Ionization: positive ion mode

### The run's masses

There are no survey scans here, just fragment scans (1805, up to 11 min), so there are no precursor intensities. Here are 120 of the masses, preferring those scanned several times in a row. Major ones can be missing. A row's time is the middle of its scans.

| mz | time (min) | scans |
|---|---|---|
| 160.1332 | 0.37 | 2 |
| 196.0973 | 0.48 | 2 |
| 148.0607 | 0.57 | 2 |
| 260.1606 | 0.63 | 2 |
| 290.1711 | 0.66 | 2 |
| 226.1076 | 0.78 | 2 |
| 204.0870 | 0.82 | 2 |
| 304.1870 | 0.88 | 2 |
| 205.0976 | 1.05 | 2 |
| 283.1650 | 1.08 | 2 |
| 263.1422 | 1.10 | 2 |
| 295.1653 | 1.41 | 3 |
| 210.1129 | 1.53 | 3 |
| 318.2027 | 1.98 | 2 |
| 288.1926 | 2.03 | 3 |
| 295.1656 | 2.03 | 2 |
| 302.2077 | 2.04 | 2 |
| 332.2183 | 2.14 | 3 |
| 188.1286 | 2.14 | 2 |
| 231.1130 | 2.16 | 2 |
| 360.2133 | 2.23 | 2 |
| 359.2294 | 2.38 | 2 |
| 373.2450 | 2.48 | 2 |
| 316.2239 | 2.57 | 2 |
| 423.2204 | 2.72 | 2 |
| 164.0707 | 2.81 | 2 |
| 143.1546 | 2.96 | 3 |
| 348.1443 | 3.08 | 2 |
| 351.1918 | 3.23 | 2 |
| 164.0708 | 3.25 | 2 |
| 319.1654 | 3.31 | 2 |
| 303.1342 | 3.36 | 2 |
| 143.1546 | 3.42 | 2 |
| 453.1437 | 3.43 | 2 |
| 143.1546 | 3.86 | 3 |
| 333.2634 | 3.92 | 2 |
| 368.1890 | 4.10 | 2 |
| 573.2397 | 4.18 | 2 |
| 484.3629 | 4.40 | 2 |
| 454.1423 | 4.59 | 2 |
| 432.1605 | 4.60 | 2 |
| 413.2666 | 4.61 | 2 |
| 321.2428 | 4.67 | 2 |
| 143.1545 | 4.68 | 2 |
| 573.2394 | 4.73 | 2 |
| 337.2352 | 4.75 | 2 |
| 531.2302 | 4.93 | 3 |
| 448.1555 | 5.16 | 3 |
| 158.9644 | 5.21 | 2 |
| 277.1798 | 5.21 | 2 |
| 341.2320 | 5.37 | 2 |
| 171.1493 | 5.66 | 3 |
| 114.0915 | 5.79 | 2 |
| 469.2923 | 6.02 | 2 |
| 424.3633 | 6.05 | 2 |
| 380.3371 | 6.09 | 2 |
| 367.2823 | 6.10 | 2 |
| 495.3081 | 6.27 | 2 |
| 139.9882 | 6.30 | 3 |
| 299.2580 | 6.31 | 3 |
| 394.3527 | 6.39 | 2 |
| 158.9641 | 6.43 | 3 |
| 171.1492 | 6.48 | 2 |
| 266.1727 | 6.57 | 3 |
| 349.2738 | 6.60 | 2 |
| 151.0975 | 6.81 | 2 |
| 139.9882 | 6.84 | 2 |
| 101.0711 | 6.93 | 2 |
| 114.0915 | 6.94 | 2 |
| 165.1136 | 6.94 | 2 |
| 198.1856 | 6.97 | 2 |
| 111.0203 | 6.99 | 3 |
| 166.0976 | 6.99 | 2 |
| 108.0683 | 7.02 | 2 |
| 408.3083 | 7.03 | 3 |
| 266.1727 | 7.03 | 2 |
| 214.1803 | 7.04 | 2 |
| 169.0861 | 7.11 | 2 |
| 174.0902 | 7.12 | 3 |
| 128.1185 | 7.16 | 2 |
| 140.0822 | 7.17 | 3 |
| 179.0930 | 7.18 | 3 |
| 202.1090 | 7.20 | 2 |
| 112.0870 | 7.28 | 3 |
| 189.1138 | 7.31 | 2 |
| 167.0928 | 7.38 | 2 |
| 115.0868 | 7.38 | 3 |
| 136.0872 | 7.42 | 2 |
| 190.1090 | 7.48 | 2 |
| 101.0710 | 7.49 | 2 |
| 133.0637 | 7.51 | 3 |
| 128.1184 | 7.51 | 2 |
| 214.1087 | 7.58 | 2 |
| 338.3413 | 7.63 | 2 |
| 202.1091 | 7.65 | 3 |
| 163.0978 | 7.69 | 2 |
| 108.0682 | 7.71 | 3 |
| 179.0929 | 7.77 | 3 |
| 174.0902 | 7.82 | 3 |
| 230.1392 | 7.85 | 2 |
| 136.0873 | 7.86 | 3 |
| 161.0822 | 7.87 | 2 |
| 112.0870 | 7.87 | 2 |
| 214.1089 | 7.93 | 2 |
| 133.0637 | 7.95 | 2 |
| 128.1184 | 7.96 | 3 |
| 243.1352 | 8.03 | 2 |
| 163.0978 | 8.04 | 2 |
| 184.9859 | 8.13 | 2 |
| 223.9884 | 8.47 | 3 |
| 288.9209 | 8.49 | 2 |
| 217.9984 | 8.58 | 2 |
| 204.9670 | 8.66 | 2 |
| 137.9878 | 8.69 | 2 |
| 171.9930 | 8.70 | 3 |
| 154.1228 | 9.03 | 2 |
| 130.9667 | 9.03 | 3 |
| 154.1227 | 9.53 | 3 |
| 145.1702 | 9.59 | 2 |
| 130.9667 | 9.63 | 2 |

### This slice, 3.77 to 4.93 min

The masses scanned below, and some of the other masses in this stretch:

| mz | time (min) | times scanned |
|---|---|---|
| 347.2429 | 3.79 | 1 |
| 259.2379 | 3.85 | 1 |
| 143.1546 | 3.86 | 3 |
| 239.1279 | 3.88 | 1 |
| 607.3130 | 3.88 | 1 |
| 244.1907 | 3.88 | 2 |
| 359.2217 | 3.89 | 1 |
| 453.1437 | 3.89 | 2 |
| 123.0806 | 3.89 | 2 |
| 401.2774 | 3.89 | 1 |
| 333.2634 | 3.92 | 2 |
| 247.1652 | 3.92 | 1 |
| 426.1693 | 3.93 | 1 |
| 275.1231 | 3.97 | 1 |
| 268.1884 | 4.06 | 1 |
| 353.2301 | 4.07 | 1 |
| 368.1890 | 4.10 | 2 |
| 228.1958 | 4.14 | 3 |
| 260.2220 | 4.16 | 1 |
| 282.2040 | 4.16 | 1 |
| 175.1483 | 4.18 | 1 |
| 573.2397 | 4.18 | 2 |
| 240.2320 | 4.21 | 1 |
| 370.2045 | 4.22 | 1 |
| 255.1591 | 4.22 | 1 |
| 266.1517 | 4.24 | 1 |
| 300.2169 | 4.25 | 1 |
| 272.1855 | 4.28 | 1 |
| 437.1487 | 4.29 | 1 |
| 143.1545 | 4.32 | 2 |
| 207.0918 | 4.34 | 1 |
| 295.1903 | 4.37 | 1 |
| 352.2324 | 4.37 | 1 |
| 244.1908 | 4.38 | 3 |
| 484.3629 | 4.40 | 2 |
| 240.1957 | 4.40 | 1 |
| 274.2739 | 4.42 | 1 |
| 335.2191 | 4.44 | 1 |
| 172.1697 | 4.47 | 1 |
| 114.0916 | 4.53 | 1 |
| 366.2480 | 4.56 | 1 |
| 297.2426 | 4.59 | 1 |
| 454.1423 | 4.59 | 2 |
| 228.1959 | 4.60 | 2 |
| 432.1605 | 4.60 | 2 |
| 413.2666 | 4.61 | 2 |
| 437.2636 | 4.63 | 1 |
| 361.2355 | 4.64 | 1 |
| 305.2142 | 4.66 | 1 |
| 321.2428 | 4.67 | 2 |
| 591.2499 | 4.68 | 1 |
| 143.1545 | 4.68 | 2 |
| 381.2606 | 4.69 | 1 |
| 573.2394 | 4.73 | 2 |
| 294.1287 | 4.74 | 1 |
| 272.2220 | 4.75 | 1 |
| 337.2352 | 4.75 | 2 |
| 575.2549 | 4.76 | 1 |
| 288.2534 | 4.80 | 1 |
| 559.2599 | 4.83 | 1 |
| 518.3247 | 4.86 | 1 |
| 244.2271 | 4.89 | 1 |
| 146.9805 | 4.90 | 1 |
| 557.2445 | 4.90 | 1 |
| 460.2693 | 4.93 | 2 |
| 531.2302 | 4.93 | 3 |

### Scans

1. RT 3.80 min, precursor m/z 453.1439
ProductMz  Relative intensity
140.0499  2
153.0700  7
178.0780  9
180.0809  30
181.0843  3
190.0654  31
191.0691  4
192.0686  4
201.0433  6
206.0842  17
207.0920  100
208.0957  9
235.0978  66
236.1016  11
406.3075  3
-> Ion C22H22ClN6O3+, likely [M+H]+ of C22H21ClN6O3; structure open.
Peak formulas, by exact mass:
  m/z 153.0700 C12H9+
  m/z 180.0809 C13H10N+
  m/z 190.0654 C14H8N+
  m/z 201.0433 C8H10ClN2O2+
  m/z 206.0842 C14H10N2+•
  m/z 207.0920 C14H11N2+
  m/z 235.0978 C14H11N4+
Structure candidates for C22H21ClN6O3 [M+H]+, most likely first:
  9% CC(O)CCc1nc(Cl)c(C(=O)O)n1Cc1ccc(-c2ccccc2-c2nn[nH]n2)cc1 (in silico)
  3% CCCC(O)c1nc(Cl)c(C(=O)O)n1Cc1ccc(-c2ccccc2-c2nn[nH]n2)cc1 (in silico)
  88% not listed

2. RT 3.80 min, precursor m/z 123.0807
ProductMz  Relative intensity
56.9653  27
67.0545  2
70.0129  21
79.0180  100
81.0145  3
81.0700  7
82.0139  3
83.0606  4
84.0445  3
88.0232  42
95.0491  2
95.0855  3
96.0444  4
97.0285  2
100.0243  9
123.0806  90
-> Ion C8H11O+, likely [M+H]+ of C8H10O; structure open.
Peak formulas, by exact mass:
  m/z 79.0180 C5H3O+ loss of C3H8
  m/z 81.0700 C6H9+ loss of C2H2O
  m/z 123.0806 precursor

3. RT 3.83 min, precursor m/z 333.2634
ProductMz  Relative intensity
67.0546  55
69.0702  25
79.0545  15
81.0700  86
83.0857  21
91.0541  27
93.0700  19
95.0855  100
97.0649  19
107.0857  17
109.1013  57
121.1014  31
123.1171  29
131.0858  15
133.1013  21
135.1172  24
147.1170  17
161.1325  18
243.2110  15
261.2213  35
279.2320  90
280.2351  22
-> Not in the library, but it fragments like 13,14-dihydro Prostaglandin F1-alpha (CCCCCC(O)CCC1C(O)CC(O)C1CCCCCCC(=O)O) offset by -26.0157 = -C2H2. 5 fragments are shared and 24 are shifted. So [M+H]+ of C18H36O5. Likely change: C2H2 fewer. The link is tentative.
Peak formulas, by exact mass:
  m/z 67.0546 C5H7+
  m/z 69.0702 C5H9+
  m/z 79.0545 C6H7+
  m/z 81.0700 C6H9+
  m/z 83.0857 C6H11+
  m/z 91.0541 C7H7+
  m/z 93.0700 C7H9+
  m/z 95.0855 C7H11+
  m/z 107.0857 C8H11+
  m/z 109.1013 C8H13+
  m/z 121.1014 C9H13+
  m/z 123.1171 C9H15+
  m/z 131.0858 C10H11+
  m/z 133.1013 C10H13+
  m/z 135.1172 C10H15+
  m/z 147.1170 C11H15+
  m/z 161.1325 C12H17+
  m/z 243.2110 C18H27+
  m/z 261.2213 C18H29O+
  m/z 279.2320 C18H31O2+ loss of 3 H2O

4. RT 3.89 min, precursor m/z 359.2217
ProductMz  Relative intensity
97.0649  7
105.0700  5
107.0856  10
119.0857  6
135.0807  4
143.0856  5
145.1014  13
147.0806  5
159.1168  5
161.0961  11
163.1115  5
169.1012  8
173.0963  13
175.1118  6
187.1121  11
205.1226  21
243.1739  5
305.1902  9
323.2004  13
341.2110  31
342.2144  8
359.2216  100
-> Ion C22H31O4+, likely [M+H]+ of C22H30O4; structure open.
Peak formulas, by exact mass:
  m/z 97.0649 C6H9O+
  m/z 105.0700 C8H9+
  m/z 107.0856 C8H11+
  m/z 119.0857 C9H11+
  m/z 135.0807 C9H11O+
  m/z 143.0856 C11H11+
  m/z 145.1014 C11H13+
  m/z 147.0806 C10H11O+
  m/z 159.1168 C12H15+
  m/z 161.0961 C11H13O+ loss of C11H18O3
  m/z 163.1115 C11H15O+ loss of C11H16O3
  m/z 169.1012 C13H13+ loss of C9H18O4
  m/z 173.0963 C12H13O+ loss of C10H18O3
  m/z 175.1118 C12H15O+ loss of C10H16O3
  m/z 187.1121 C13H15O+ loss of C9H16O3
  m/z 205.1226 C13H17O2+ loss of C9H14O2
  m/z 243.1739 C17H23O+ loss of C5H8O3
  m/z 305.1902 C22H25O+ loss of 3 H2O
  m/z 323.2004 C22H27O2+ loss of 2 H2O
  m/z 341.2110 C22H29O3+ loss of H2O
  m/z 359.2216 precursor
Structure candidates for C22H30O4 [M+H]+, most likely first:
  12% Canrenoic acid, CC12CCC(=O)C=C1C=CC1C2CCC2(C)C1CCC2(O)CCC(=O)O
  7% CC12CCC(=O)CC1=CCC1C2C(O)CC2(C)C1CCC21CCC(=O)O1
  5% CC1C2CCC3=CC(=O)CCC3(C)C23OC3CC1(C)C1(C)CCC(=O)O1
  76% not listed

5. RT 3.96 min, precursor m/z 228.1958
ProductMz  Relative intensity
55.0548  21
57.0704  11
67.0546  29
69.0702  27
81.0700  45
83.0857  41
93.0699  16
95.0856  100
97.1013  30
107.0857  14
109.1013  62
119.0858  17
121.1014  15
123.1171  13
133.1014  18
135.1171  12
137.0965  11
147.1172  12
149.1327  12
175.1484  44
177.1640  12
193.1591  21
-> The ion is C13H26NO2+.
Peak formulas, by exact mass:
  m/z 55.0548 C4H7+ loss of C9H19NO2
  m/z 57.0704 C4H9+ loss of C9H17NO2
  m/z 67.0546 C5H7+ loss of C8H19NO2
  m/z 69.0702 C5H9+ loss of C8H17NO2
  m/z 81.0700 C6H9+ loss of C7H17NO2
  m/z 83.0857 C6H11+ loss of C7H15NO2
  m/z 93.0699 C7H9+
  m/z 95.0856 C7H11+ loss of C6H15NO2
  m/z 97.1013 C7H13+ loss of C6H13NO2
  m/z 107.0857 C8H11+
  m/z 109.1013 C8H13+ loss of C5H13NO2
  m/z 119.0858 C9H11+
  m/z 121.1014 C9H13+
  m/z 123.1171 C9H15+ loss of C4H11NO2
  m/z 133.1014 C10H13+
  m/z 135.1171 C10H15+
  m/z 147.1172 C11H15+
  m/z 149.1327 C11H17+
  m/z 175.1484 C13H19+ loss of 2 H2O + NH3
  m/z 193.1591 C13H21O+ loss of H2O + NH3

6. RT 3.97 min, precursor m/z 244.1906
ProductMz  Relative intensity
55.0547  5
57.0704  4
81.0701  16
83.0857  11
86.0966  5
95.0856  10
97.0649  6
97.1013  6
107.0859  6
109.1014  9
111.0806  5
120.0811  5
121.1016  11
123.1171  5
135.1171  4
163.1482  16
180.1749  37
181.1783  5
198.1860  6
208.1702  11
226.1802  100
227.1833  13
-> Ion C13H26NO3+, likely [M+H]+ of C13H25NO3; structure open. Class: Fatty Acyls.
Peak formulas, by exact mass:
  m/z 55.0547 C4H7+ loss of C9H19NO3
  m/z 57.0704 C4H9+ loss of C9H17NO3
  m/z 81.0701 C6H9+ loss of C7H17NO3
  m/z 83.0857 C6H11+ loss of C7H15NO3
  m/z 86.0966 C5H12N+ loss of C8H14O3
  m/z 95.0856 C7H11+ loss of C6H15NO3
  m/z 97.0649 C6H9O+ loss of C7H17NO2
  m/z 97.1013 C7H13+ loss of C6H13NO3
  m/z 107.0859 C8H11+
  m/z 109.1014 C8H13+ loss of C5H13NO3
  m/z 111.0806 C7H11O+ loss of C6H15NO2
  m/z 120.0811 C8H10N+
  m/z 121.1016 C9H13+
  m/z 123.1171 C9H15+ loss of C4H11NO3
  m/z 163.1482 C12H19+
  m/z 180.1749 C12H22N+ loss of CH2O2 + H2O
  m/z 198.1860 C12H24NO+ loss of CH2O2
  m/z 208.1702 C13H22NO+ loss of 2 H2O
  m/z 226.1802 C13H24NO2+ loss of H2O
Structure candidates for C13H25NO3 [M+H]+, most likely first:
  21% 13-amino-13-oxotridecanoic acid, NC(=O)CCCCCCCCCCCC(=O)O (in silico)
  79% not listed

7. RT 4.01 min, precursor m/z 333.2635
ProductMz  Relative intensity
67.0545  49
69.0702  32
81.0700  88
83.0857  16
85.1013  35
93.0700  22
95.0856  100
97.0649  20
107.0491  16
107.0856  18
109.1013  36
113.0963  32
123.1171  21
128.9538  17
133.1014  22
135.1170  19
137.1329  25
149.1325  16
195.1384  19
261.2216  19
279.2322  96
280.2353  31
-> Ion C18H37O5+, likely [M+H]+ of C18H36O5; structure open.
Peak formulas, by exact mass:
  m/z 67.0545 C5H7+
  m/z 69.0702 C5H9+
  m/z 81.0700 C6H9+
  m/z 83.0857 C6H11+
  m/z 85.1013 C6H13+
  m/z 93.0700 C7H9+
  m/z 95.0856 C7H11+
  m/z 97.0649 C6H9O+
  m/z 107.0491 C7H7O+
  m/z 107.0856 C8H11+
  m/z 109.1013 C8H13+
  m/z 113.0963 C7H13O+
  m/z 123.1171 C9H15+
  m/z 133.1014 C10H13+
  m/z 135.1170 C10H15+
  m/z 137.1329 C10H17+
  m/z 149.1325 C11H17+
  m/z 261.2216 C18H29O+
  m/z 279.2322 C18H31O2+ loss of 3 H2O
Structure candidates for C18H36O5 [M+H]+, most likely first:
  5% CCCCCC(O)C(O)CC(O)CCCCCCCCC(=O)O (in silico)
  4% 9,10,13-trihydroxystearic acid, CCCCCC(O)CCC(O)C(O)CCCCCCCC(=O)O
  3% 9,12,13-trihydroxyoctadecanoic acid, CCCCCC(O)C(O)CCC(O)CCCCCCCC(=O)O (in silico)
  88% not listed

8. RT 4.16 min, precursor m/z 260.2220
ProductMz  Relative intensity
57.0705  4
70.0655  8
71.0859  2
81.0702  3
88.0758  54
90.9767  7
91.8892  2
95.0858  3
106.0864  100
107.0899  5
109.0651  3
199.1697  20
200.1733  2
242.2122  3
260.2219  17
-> Likely N,N-bis(2-hydroxyethyl)decanamide, CCCCCCCCCC(=O)N(CCO)CCO (C14H29NO3, [M+H]+). Class: Fatty Acyls.
Peak formulas, by exact mass:
  m/z 70.0655 C4H8N+ loss of C10H22O3
  m/z 88.0758 C4H10NO+ loss of C10H20O2
  m/z 106.0864 C4H12NO2+ (*N(CCO)CCO)
  m/z 199.1697 C12H23O2+ loss of C2H7NO
  m/z 260.2219 precursor
Structure candidates for C14H29NO3 [M+H]+, most likely first:
  76% N,N-bis(2-hydroxyethyl)decanamide, CCCCCCCCCC(=O)N(CCO)CCO
  24% not listed

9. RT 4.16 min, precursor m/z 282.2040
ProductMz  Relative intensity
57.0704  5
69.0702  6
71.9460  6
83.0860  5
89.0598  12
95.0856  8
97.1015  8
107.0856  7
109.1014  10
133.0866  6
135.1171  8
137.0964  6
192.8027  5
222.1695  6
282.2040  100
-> Comes out with scan 8, and the two masses fit one molecule, C14H29NO3, as [M+H]+ there and [M+Na]+ here. Likely N,N-bis(2-hydroxyethyl)decanamide, CCCCCCCCCC(=O)N(CCO)CCO (C14H29NO3, [M+Na]+). This ion alone may not settle the call.
Peak formulas, by exact mass:
  m/z 57.0704 C4H9+ (*CCCC)
  m/z 69.0702 C5H9+
  m/z 83.0860 C6H11+ loss of C8H18NNaO3
  m/z 95.0856 C7H11+
  m/z 97.1015 C7H13+ loss of C7H16NNaO3
  m/z 107.0856 C8H11+
  m/z 109.1014 C8H13+
  m/z 135.1171 C10H15+
  m/z 137.0964 C9H13O+
  m/z 282.2040 precursor

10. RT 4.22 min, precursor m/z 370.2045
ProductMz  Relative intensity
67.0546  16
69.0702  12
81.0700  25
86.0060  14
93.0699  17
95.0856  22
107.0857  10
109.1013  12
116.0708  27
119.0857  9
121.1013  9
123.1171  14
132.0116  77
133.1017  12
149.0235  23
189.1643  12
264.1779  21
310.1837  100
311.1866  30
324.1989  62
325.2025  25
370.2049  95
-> Ion C19H32NO4S+, likely [M+H]+ of C19H31NO4S; structure open.
Peak formulas, by exact mass:
  m/z 67.0546 C5H7+
  m/z 69.0702 C5H9+
  m/z 81.0700 C6H9+
  m/z 86.0060 C3H4NS+
  m/z 93.0699 C7H9+
  m/z 95.0856 C7H11+
  m/z 107.0857 C8H11+
  m/z 109.1013 C8H13+
  m/z 116.0708 C5H10NO2+
  m/z 119.0857 C9H11+
  m/z 121.1013 C9H13+
  m/z 123.1171 C9H15+
  m/z 132.0116 C4H6NO2S+
  m/z 133.1017 C10H13+
  m/z 149.0235 C8H5O3+
  m/z 189.1643 C14H21+ loss of C5H11NO4S
  m/z 264.1779 C16H26NS+ loss of C3H6O4
  m/z 310.1837 C17H28NO2S+ loss of C2H4O2
  m/z 324.1989 C18H30NO2S+ loss of CH2O2
  m/z 370.2049 precursor

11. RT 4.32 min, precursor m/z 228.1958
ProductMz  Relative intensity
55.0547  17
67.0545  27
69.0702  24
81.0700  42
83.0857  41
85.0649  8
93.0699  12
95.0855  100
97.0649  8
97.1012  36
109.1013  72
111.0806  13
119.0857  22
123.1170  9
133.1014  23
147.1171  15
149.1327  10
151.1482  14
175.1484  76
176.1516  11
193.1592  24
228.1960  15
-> The ion is C13H26NO2+.
Peak formulas, by exact mass:
  m/z 55.0547 C4H7+ loss of C9H19NO2
  m/z 67.0545 C5H7+ loss of C8H19NO2
  m/z 69.0702 C5H9+ loss of C8H17NO2
  m/z 81.0700 C6H9+ loss of C7H17NO2
  m/z 83.0857 C6H11+ loss of C7H15NO2
  m/z 85.0649 C5H9O+ loss of C8H17NO
  m/z 93.0699 C7H9+
  m/z 95.0855 C7H11+ loss of C6H15NO2
  m/z 97.0649 C6H9O+ loss of C7H17NO
  m/z 97.1012 C7H13+ loss of C6H13NO2
  m/z 109.1013 C8H13+ loss of C5H13NO2
  m/z 111.0806 C7H11O+ loss of C6H15NO
  m/z 119.0857 C9H11+
  m/z 123.1170 C9H15+ loss of C4H11NO2
  m/z 133.1014 C10H13+
  m/z 147.1171 C11H15+
  m/z 149.1327 C11H17+
  m/z 151.1482 C11H19+ loss of C2H7NO2
  m/z 175.1484 C13H19+ loss of 2 H2O + NH3
  m/z 193.1592 C13H21O+ loss of H2O + NH3
  m/z 228.1960 precursor

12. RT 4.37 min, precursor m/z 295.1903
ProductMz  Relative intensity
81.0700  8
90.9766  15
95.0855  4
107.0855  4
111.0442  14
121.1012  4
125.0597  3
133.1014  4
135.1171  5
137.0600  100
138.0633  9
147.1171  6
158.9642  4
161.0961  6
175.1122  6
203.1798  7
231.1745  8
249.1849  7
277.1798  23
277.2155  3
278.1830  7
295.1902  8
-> Ion C17H27O4+, likely [M+H]+ of C17H26O4; structure open.
Peak formulas, by exact mass:
  m/z 81.0700 C6H9+
  m/z 111.0442 C6H7O2+ loss of C11H20O2
  m/z 121.1012 C9H13+ loss of C8H14O4
  m/z 135.1171 C10H15+ loss of C7H12O4
  m/z 137.0600 C8H9O2+ loss of C9H18O2
  m/z 147.1171 C11H15+ loss of C6H12O4
  m/z 161.0961 C11H13O+ loss of C6H14O3
  m/z 175.1122 C12H15O+ loss of C5H12O3
  m/z 203.1798 C15H23+ loss of C2H4O4
  m/z 231.1745 C16H23O+ loss of CH2O2 + H2O
  m/z 249.1849 C16H25O2+ loss of CH2O2
  m/z 277.1798 C17H25O3+ loss of H2O
  m/z 295.1902 precursor

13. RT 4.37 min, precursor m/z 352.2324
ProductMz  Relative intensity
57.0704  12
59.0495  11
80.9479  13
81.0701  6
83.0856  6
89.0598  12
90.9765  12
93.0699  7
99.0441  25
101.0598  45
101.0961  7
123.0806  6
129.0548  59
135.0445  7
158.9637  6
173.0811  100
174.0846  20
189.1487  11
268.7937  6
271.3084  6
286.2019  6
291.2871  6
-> Ion C16H34NO7+, likely [M+NH4]+ of C16H30O7; structure open.
Peak formulas, by exact mass:
  m/z 57.0704 C4H9+
  m/z 59.0495 C3H7O+
  m/z 81.0701 C6H9+
  m/z 83.0856 C6H11+
  m/z 89.0598 C4H9O2+
  m/z 93.0699 C7H9+
  m/z 99.0441 C5H7O2+
  m/z 101.0598 C5H9O2+
  m/z 101.0961 C6H13O+
  m/z 123.0806 C8H11O+
  m/z 129.0548 C6H9O3+
  m/z 135.0445 C8H7O2+
  m/z 173.0811 C8H13O4+
  m/z 189.1487 C10H21O3+ loss of C6H13NO4
  m/z 286.2019 C15H28NO4+
Structure candidates for C16H30O7 [M+NH4]+, most likely first:
  18% CCCCOCCOCCOCCOC(=O)CCCC(=O)OC (in silico)
  82% not listed

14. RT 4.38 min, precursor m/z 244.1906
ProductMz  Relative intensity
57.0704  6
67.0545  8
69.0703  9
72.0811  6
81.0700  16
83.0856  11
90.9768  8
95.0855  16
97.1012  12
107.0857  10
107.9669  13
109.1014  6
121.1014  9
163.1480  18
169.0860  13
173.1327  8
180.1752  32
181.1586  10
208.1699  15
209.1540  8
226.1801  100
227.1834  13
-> Ion C13H26NO3+, likely [M+H]+ of C13H25NO3; structure open.
Peak formulas, by exact mass:
  m/z 57.0704 C4H9+ loss of C9H17NO3
  m/z 67.0545 C5H7+ loss of C8H19NO3
  m/z 69.0703 C5H9+ loss of C8H17NO3
  m/z 72.0811 C4H10N+ loss of C9H16O3
  m/z 81.0700 C6H9+ loss of C7H17NO3
  m/z 83.0856 C6H11+ loss of C7H15NO3
  m/z 95.0855 C7H11+ loss of C6H15NO3
  m/z 97.1012 C7H13+ loss of C6H13NO3
  m/z 107.0857 C8H11+
  m/z 109.1014 C8H13+ loss of C5H13NO3
  m/z 121.1014 C9H13+
  m/z 163.1480 C12H19+
  m/z 173.1327 C13H17+
  m/z 180.1752 C12H22N+ loss of CH2O2 + H2O
  m/z 181.1586 C12H21O+ loss of CH5NO2
  m/z 208.1699 C13H22NO+ loss of 2 H2O
  m/z 209.1540 C13H21O2+ loss of H2O + NH3
  m/z 226.1801 C13H24NO2+ loss of H2O
Structure candidates for C13H25NO3 [M+H]+, most likely first:
  21% 13-amino-13-oxotridecanoic acid, NC(=O)CCCCCCCCCCCC(=O)O (in silico)
  79% not listed

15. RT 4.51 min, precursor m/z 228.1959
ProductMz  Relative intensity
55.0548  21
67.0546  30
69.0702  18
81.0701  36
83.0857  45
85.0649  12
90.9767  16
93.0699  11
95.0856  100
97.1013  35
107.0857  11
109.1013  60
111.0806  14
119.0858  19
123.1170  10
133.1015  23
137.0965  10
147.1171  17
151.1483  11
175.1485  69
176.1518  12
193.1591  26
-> The ion is C13H26NO2+. Class: Fatty Acyls.
Peak formulas, by exact mass:
  m/z 55.0548 C4H7+ loss of C9H19NO2
  m/z 67.0546 C5H7+ loss of C8H19NO2
  m/z 69.0702 C5H9+ loss of C8H17NO2
  m/z 81.0701 C6H9+ loss of C7H17NO2
  m/z 83.0857 C6H11+ loss of C7H15NO2
  m/z 85.0649 C5H9O+ loss of C8H17NO
  m/z 93.0699 C7H9+
  m/z 95.0856 C7H11+ loss of C6H15NO2
  m/z 97.1013 C7H13+ loss of C6H13NO2
  m/z 107.0857 C8H11+
  m/z 109.1013 C8H13+ loss of C5H13NO2
  m/z 111.0806 C7H11O+ loss of C6H15NO
  m/z 119.0858 C9H11+
  m/z 123.1170 C9H15+ loss of C4H11NO2
  m/z 133.1015 C10H13+
  m/z 147.1171 C11H15+
  m/z 151.1483 C11H19+ loss of C2H7NO2
  m/z 175.1485 C13H19+ loss of 2 H2O + NH3
  m/z 193.1591 C13H21O+ loss of H2O + NH3

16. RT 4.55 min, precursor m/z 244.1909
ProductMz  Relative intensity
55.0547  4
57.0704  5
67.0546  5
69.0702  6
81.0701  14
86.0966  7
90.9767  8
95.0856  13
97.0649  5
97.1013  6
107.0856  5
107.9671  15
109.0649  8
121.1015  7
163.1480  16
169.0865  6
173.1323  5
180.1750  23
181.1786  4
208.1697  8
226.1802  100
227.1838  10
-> Ion C13H26NO3+, likely [M+H]+ of C13H25NO3; structure open.
Peak formulas, by exact mass:
  m/z 55.0547 C4H7+ loss of C9H19NO3
  m/z 57.0704 C4H9+ loss of C9H17NO3
  m/z 67.0546 C5H7+ loss of C8H19NO3
  m/z 69.0702 C5H9+ loss of C8H17NO3
  m/z 81.0701 C6H9+ loss of C7H17NO3
  m/z 86.0966 C5H12N+ loss of C8H14O3
  m/z 95.0856 C7H11+ loss of C6H15NO3
  m/z 97.0649 C6H9O+ loss of C7H17NO2
  m/z 97.1013 C7H13+ loss of C6H13NO3
  m/z 107.0856 C8H11+
  m/z 109.0649 C7H9O+
  m/z 121.1015 C9H13+
  m/z 163.1480 C12H19+
  m/z 173.1323 C13H17+
  m/z 180.1750 C12H22N+ loss of CH2O2 + H2O
  m/z 208.1697 C13H22NO+ loss of 2 H2O
  m/z 226.1802 C13H24NO2+ loss of H2O
Structure candidates for C13H25NO3 [M+H]+, most likely first:
  21% 13-amino-13-oxotridecanoic acid, NC(=O)CCCCCCCCCCCC(=O)O (in silico)
  79% not listed

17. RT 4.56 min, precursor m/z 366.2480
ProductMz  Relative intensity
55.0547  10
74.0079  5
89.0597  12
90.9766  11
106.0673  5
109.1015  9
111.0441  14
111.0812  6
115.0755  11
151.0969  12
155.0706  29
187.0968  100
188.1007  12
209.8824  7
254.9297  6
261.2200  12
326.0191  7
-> Fragments with one fitting formula: 155.0706 C8H11O3+, 151.0969 C6H15O4+, 115.0755 C6H11O2+, 111.0441 C6H7O2+, 109.1015 C8H13+, 89.0597 C4H9O2+, 55.0547 C4H7+. Ranked ion formulas (unconfirmed): C17H36NO7+, score 0.42. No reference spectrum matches.

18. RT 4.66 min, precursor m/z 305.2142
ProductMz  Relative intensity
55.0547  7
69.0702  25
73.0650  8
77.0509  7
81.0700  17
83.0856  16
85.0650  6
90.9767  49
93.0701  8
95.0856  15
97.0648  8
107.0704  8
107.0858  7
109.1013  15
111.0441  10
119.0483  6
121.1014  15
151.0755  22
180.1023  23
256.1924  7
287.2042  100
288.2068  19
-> Ion formula probably C16H33O3S+.
Peak formulas, by exact mass:
  m/z 55.0547 C4H7+
  m/z 69.0702 C5H9+
  m/z 73.0650 C4H9O+
  m/z 81.0700 C6H9+
  m/z 83.0856 C6H11+
  m/z 85.0650 C5H9O+
  m/z 93.0701 C7H9+
  m/z 95.0856 C7H11+
  m/z 97.0648 C6H9O+
  m/z 107.0704 C4H11O3+ loss of C12H22S
  m/z 107.0858 C8H11+
  m/z 109.1013 C8H13+
  m/z 111.0441 C6H7O2+
  m/z 121.1014 C9H13+
  m/z 287.2042 C16H31O2S+ loss of H2O

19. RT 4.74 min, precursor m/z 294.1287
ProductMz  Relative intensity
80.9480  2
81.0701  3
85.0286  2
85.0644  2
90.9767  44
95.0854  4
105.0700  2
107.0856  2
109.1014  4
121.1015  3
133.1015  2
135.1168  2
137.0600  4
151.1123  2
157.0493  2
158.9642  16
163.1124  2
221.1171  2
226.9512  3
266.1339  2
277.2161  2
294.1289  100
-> Fragments with one fitting formula: 137.0600 C8H9O2+, 121.1015 C9H13+, 109.1014 C8H13+, 107.0856 C8H11+, 95.0854 C7H11+, 81.0701 C6H9+. No confident formula. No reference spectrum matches.

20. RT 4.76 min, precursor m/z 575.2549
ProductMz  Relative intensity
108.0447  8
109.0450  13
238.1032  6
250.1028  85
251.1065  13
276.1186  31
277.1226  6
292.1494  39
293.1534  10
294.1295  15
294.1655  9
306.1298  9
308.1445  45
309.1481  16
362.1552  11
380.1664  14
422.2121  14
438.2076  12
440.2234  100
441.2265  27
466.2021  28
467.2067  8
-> Ion C33H36FN2O6+, likely [M+H]+ of C33H35FN2O6; structure open.
Peak formulas, by exact mass:
  m/z 108.0447 C6H6NO+
  m/z 109.0450 C7H6F+
  m/z 238.1032 C16H13FN+
  m/z 250.1028 C17H13FN+
  m/z 276.1186 C19H15FN+
  m/z 292.1494 C20H19FN+
  m/z 294.1295 C19H17FNO+
  m/z 294.1655 C20H21FN+
  m/z 306.1298 C20H17FNO+
  m/z 380.1664 C23H23FNO3+ loss of C10H13NO3
Structure candidates for C33H35FN2O6 [M+H]+, most likely first:
  27% ortho-Hydroxyatorvastatin, CC(C)c1c(C(=O)Nc2ccccc2O)c(-c2ccccc2)c(-c2ccc(F)cc2)n1CCC(O)CC(O)CC(=O)O
  17% para-Hydroxyatorvastatin, CC(C)c1c(C(=O)Nc2ccc(O)cc2)c(-c2ccccc2)c(-c2ccc(F)cc2)n1CCC(O)CC(O)CC(=O)O
  56% not listed

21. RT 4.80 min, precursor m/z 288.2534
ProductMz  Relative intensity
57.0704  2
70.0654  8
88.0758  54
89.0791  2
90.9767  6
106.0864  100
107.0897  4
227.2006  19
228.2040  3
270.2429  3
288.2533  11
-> Neutral formula C16H33NO3 ([M+H]+); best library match Lauryl diethanolamide, SMILES CCCCCCCCCCCC(=O)N(CCO)CCO. Chain, branch and double-bond positions are not determined.
Peak formulas, by exact mass:
  m/z 57.0704 C4H9+
  m/z 70.0654 C4H8N+
  m/z 88.0758 C4H10NO+
  m/z 106.0864 C4H12NO2+ loss of C12H22O
  m/z 227.2006 C14H27O2+ loss of C2H7NO
  m/z 270.2429 C16H32NO2+ loss of H2O
  m/z 288.2533 precursor

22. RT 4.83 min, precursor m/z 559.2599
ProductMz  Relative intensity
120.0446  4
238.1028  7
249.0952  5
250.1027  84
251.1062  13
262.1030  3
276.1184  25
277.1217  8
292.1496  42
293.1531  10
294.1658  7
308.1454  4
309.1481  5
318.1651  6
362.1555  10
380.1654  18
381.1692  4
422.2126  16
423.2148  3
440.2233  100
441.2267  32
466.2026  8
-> Ion C33H36FN2O5+, likely [M+H]+ of C33H35FN2O5; structure open.
Peak formulas, by exact mass:
  m/z 238.1028 C16H13FN+
  m/z 250.1027 C17H13FN+
  m/z 276.1184 C19H15FN+
  m/z 292.1496 C20H19FN+
  m/z 294.1658 C20H21FN+
  m/z 308.1454 C20H19FNO+
  m/z 309.1481 C20H21O3+
  m/z 318.1651 C22H21FN+

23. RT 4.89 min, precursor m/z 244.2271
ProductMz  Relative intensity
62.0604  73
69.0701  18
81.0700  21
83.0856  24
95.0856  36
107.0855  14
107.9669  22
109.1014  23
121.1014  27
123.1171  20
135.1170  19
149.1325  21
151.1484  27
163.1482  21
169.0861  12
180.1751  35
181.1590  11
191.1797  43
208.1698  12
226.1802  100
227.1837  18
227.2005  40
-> Level 3: NAE 12:0 | C14H29NO2 | [M+H]+. Branching and the place of the chain on the backbone are not determined.
Peak formulas, by exact mass:
  m/z 62.0604 C2H8NO+ loss of C12H22O
  m/z 69.0701 C5H9+ loss of C9H21NO2
  m/z 81.0700 C6H9+
  m/z 83.0856 C6H11+ loss of C8H19NO2
  m/z 95.0856 C7H11+
  m/z 107.0855 C8H11+
  m/z 109.1014 C8H13+
  m/z 121.1014 C9H13+
  m/z 123.1171 C9H15+
  m/z 149.1325 C11H17+
  m/z 151.1484 C11H19+
  m/z 163.1482 C12H19+
  m/z 180.1751 C12H22N+
  m/z 181.1590 C12H21O+
  m/z 191.1797 C14H23+ loss of 2 H2O + NH3
  m/z 227.2005 C14H27O2+ loss of NH3

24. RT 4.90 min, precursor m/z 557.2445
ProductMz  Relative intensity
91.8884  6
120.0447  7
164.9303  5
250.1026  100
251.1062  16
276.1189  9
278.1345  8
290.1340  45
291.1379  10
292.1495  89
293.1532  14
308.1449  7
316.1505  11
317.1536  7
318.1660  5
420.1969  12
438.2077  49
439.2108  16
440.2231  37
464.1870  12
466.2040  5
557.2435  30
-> Ion C33H34FN2O5+, likely [M+H]+ of C33H33FN2O5; structure open.
Peak formulas, by exact mass:
  m/z 250.1026 C17H13FN+
  m/z 276.1189 C19H15FN+
  m/z 278.1345 C19H17FN+
  m/z 290.1340 C20H17FN+
  m/z 292.1495 C20H19FN+
  m/z 308.1449 C20H19FNO+
  m/z 316.1505 C22H19FN+
  m/z 317.1536 C22H21O2+
  m/z 318.1660 C22H21FN+
  m/z 466.2040 C27H29FNO5+ loss of C6H5N
  m/z 557.2435 precursor
Structure candidates for C33H33FN2O5 [M+H]+, most likely first:
  17% CC(C)c1c(OC(=O)Nc2ccccc2)c(-c2ccccc2)c(-c2ccc(F)cc2)n1CCC1CC(O)CC(=O)O1
  7% CC(C)c1c(C(=O)Nc2ccccc2)c(-c2ccccc2)c(-c2ccc(F)cc2)n1CCC(O)CC(=O)CC(=O)O
  76% not listed

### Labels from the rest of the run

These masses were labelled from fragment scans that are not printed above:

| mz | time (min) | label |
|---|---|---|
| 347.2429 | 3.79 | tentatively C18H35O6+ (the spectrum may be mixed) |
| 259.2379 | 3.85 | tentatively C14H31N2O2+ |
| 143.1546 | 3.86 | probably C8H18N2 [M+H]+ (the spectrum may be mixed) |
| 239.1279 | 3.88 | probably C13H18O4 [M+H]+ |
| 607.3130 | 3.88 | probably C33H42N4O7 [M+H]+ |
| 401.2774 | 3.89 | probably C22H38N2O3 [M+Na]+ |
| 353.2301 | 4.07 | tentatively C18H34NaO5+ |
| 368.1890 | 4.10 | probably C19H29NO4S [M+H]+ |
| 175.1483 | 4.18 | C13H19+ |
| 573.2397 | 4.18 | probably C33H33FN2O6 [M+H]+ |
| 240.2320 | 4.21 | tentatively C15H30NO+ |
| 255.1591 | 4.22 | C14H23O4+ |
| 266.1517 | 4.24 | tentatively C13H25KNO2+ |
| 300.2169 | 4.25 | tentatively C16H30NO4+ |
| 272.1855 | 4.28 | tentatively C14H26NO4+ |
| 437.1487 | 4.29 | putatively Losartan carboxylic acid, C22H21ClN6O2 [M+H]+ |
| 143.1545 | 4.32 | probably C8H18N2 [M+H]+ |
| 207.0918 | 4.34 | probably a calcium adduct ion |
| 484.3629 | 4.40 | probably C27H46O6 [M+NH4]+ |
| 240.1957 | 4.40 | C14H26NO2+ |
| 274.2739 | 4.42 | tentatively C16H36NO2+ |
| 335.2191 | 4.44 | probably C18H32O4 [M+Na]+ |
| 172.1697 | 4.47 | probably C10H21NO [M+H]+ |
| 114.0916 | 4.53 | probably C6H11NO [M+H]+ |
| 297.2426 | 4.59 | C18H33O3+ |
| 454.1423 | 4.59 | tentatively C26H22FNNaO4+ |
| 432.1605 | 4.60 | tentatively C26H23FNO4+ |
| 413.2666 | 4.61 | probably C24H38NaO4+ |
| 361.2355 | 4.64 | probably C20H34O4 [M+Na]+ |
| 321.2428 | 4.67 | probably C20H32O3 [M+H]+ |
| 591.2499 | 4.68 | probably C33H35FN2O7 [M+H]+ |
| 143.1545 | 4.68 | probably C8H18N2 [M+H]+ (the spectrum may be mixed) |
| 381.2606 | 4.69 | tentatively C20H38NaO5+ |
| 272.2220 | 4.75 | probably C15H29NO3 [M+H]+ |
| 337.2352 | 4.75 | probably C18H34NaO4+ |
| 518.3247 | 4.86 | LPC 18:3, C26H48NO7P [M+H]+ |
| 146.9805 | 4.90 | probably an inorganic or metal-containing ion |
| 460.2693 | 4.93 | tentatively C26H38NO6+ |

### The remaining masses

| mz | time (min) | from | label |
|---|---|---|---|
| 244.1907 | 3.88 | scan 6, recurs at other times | probably C13H25NO3 [M+H]+ (perhaps background, or a peak's tail) |
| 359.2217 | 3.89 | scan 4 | probably C22H30O4 [M+H]+ |
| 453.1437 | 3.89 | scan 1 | probably C22H21ClN6O3 [M+H]+ |
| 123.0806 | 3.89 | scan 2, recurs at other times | probably C8H10O [M+H]+ (perhaps background, or a peak's tail) |
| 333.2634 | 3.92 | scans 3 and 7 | probably C18H36O5 [M+H]+ |
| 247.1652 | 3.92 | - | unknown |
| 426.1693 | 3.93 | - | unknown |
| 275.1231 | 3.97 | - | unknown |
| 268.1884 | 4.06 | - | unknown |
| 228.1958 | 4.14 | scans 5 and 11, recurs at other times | C13H26NO2+ (perhaps background, or a peak's tail) |
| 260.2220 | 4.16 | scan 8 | likely N,N-bis(2-hydroxyethyl)decanamide, C14H29NO3 [M+H]+, usually a lab contaminant |
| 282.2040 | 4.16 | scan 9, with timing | probably [M+Na]+ of the molecule that gives 260.2220 (likely N,N-bis(2-hydroxyethyl)decanamide), usually a lab contaminant |
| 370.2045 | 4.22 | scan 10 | probably C19H31NO4S [M+H]+ |
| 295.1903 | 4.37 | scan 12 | probably C17H26O4 [M+H]+ |
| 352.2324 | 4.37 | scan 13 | probably C16H30O7 [M+NH4]+ |
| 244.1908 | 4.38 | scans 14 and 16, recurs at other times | probably C13H25NO3 [M+H]+ (perhaps background, or a peak's tail) |
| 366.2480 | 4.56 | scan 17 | unknown |
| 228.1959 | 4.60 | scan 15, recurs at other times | C13H26NO2+ (perhaps background, or a peak's tail) |
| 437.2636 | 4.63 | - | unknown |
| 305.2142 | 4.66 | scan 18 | tentatively C16H33O3S+ |
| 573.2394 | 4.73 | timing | probably [M+H-H2O]+ of the molecule that gives 591.2499 (C33H35FN2O7) |
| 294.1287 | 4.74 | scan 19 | unknown |
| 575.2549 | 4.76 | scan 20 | probably C33H35FN2O6 [M+H]+ |
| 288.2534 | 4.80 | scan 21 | putatively Lauryl diethanolamide or an isomer, C16H33NO3 [M+H]+, usually a lab contaminant |
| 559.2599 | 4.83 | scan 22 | probably C33H35FN2O5 [M+H]+ |
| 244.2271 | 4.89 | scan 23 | NAE 12:0, C14H29NO2 [M+H]+ |
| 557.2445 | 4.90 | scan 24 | probably C33H33FN2O5 [M+H]+ |
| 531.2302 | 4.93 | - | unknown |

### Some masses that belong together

- At 4.16 min, 2 masses probably come from one molecule, likely N,N-bis(2-hydroxyethyl)decanamide (C14H29NO3), usually a lab contaminant: 260.2220 [M+H]+ and 282.2040 [M+Na]+.
- At 4.68 min, 2 masses probably come from one molecule, C33H35FN2O7: 591.2499 [M+H]+ and 573.2394 [M+H-H2O]+.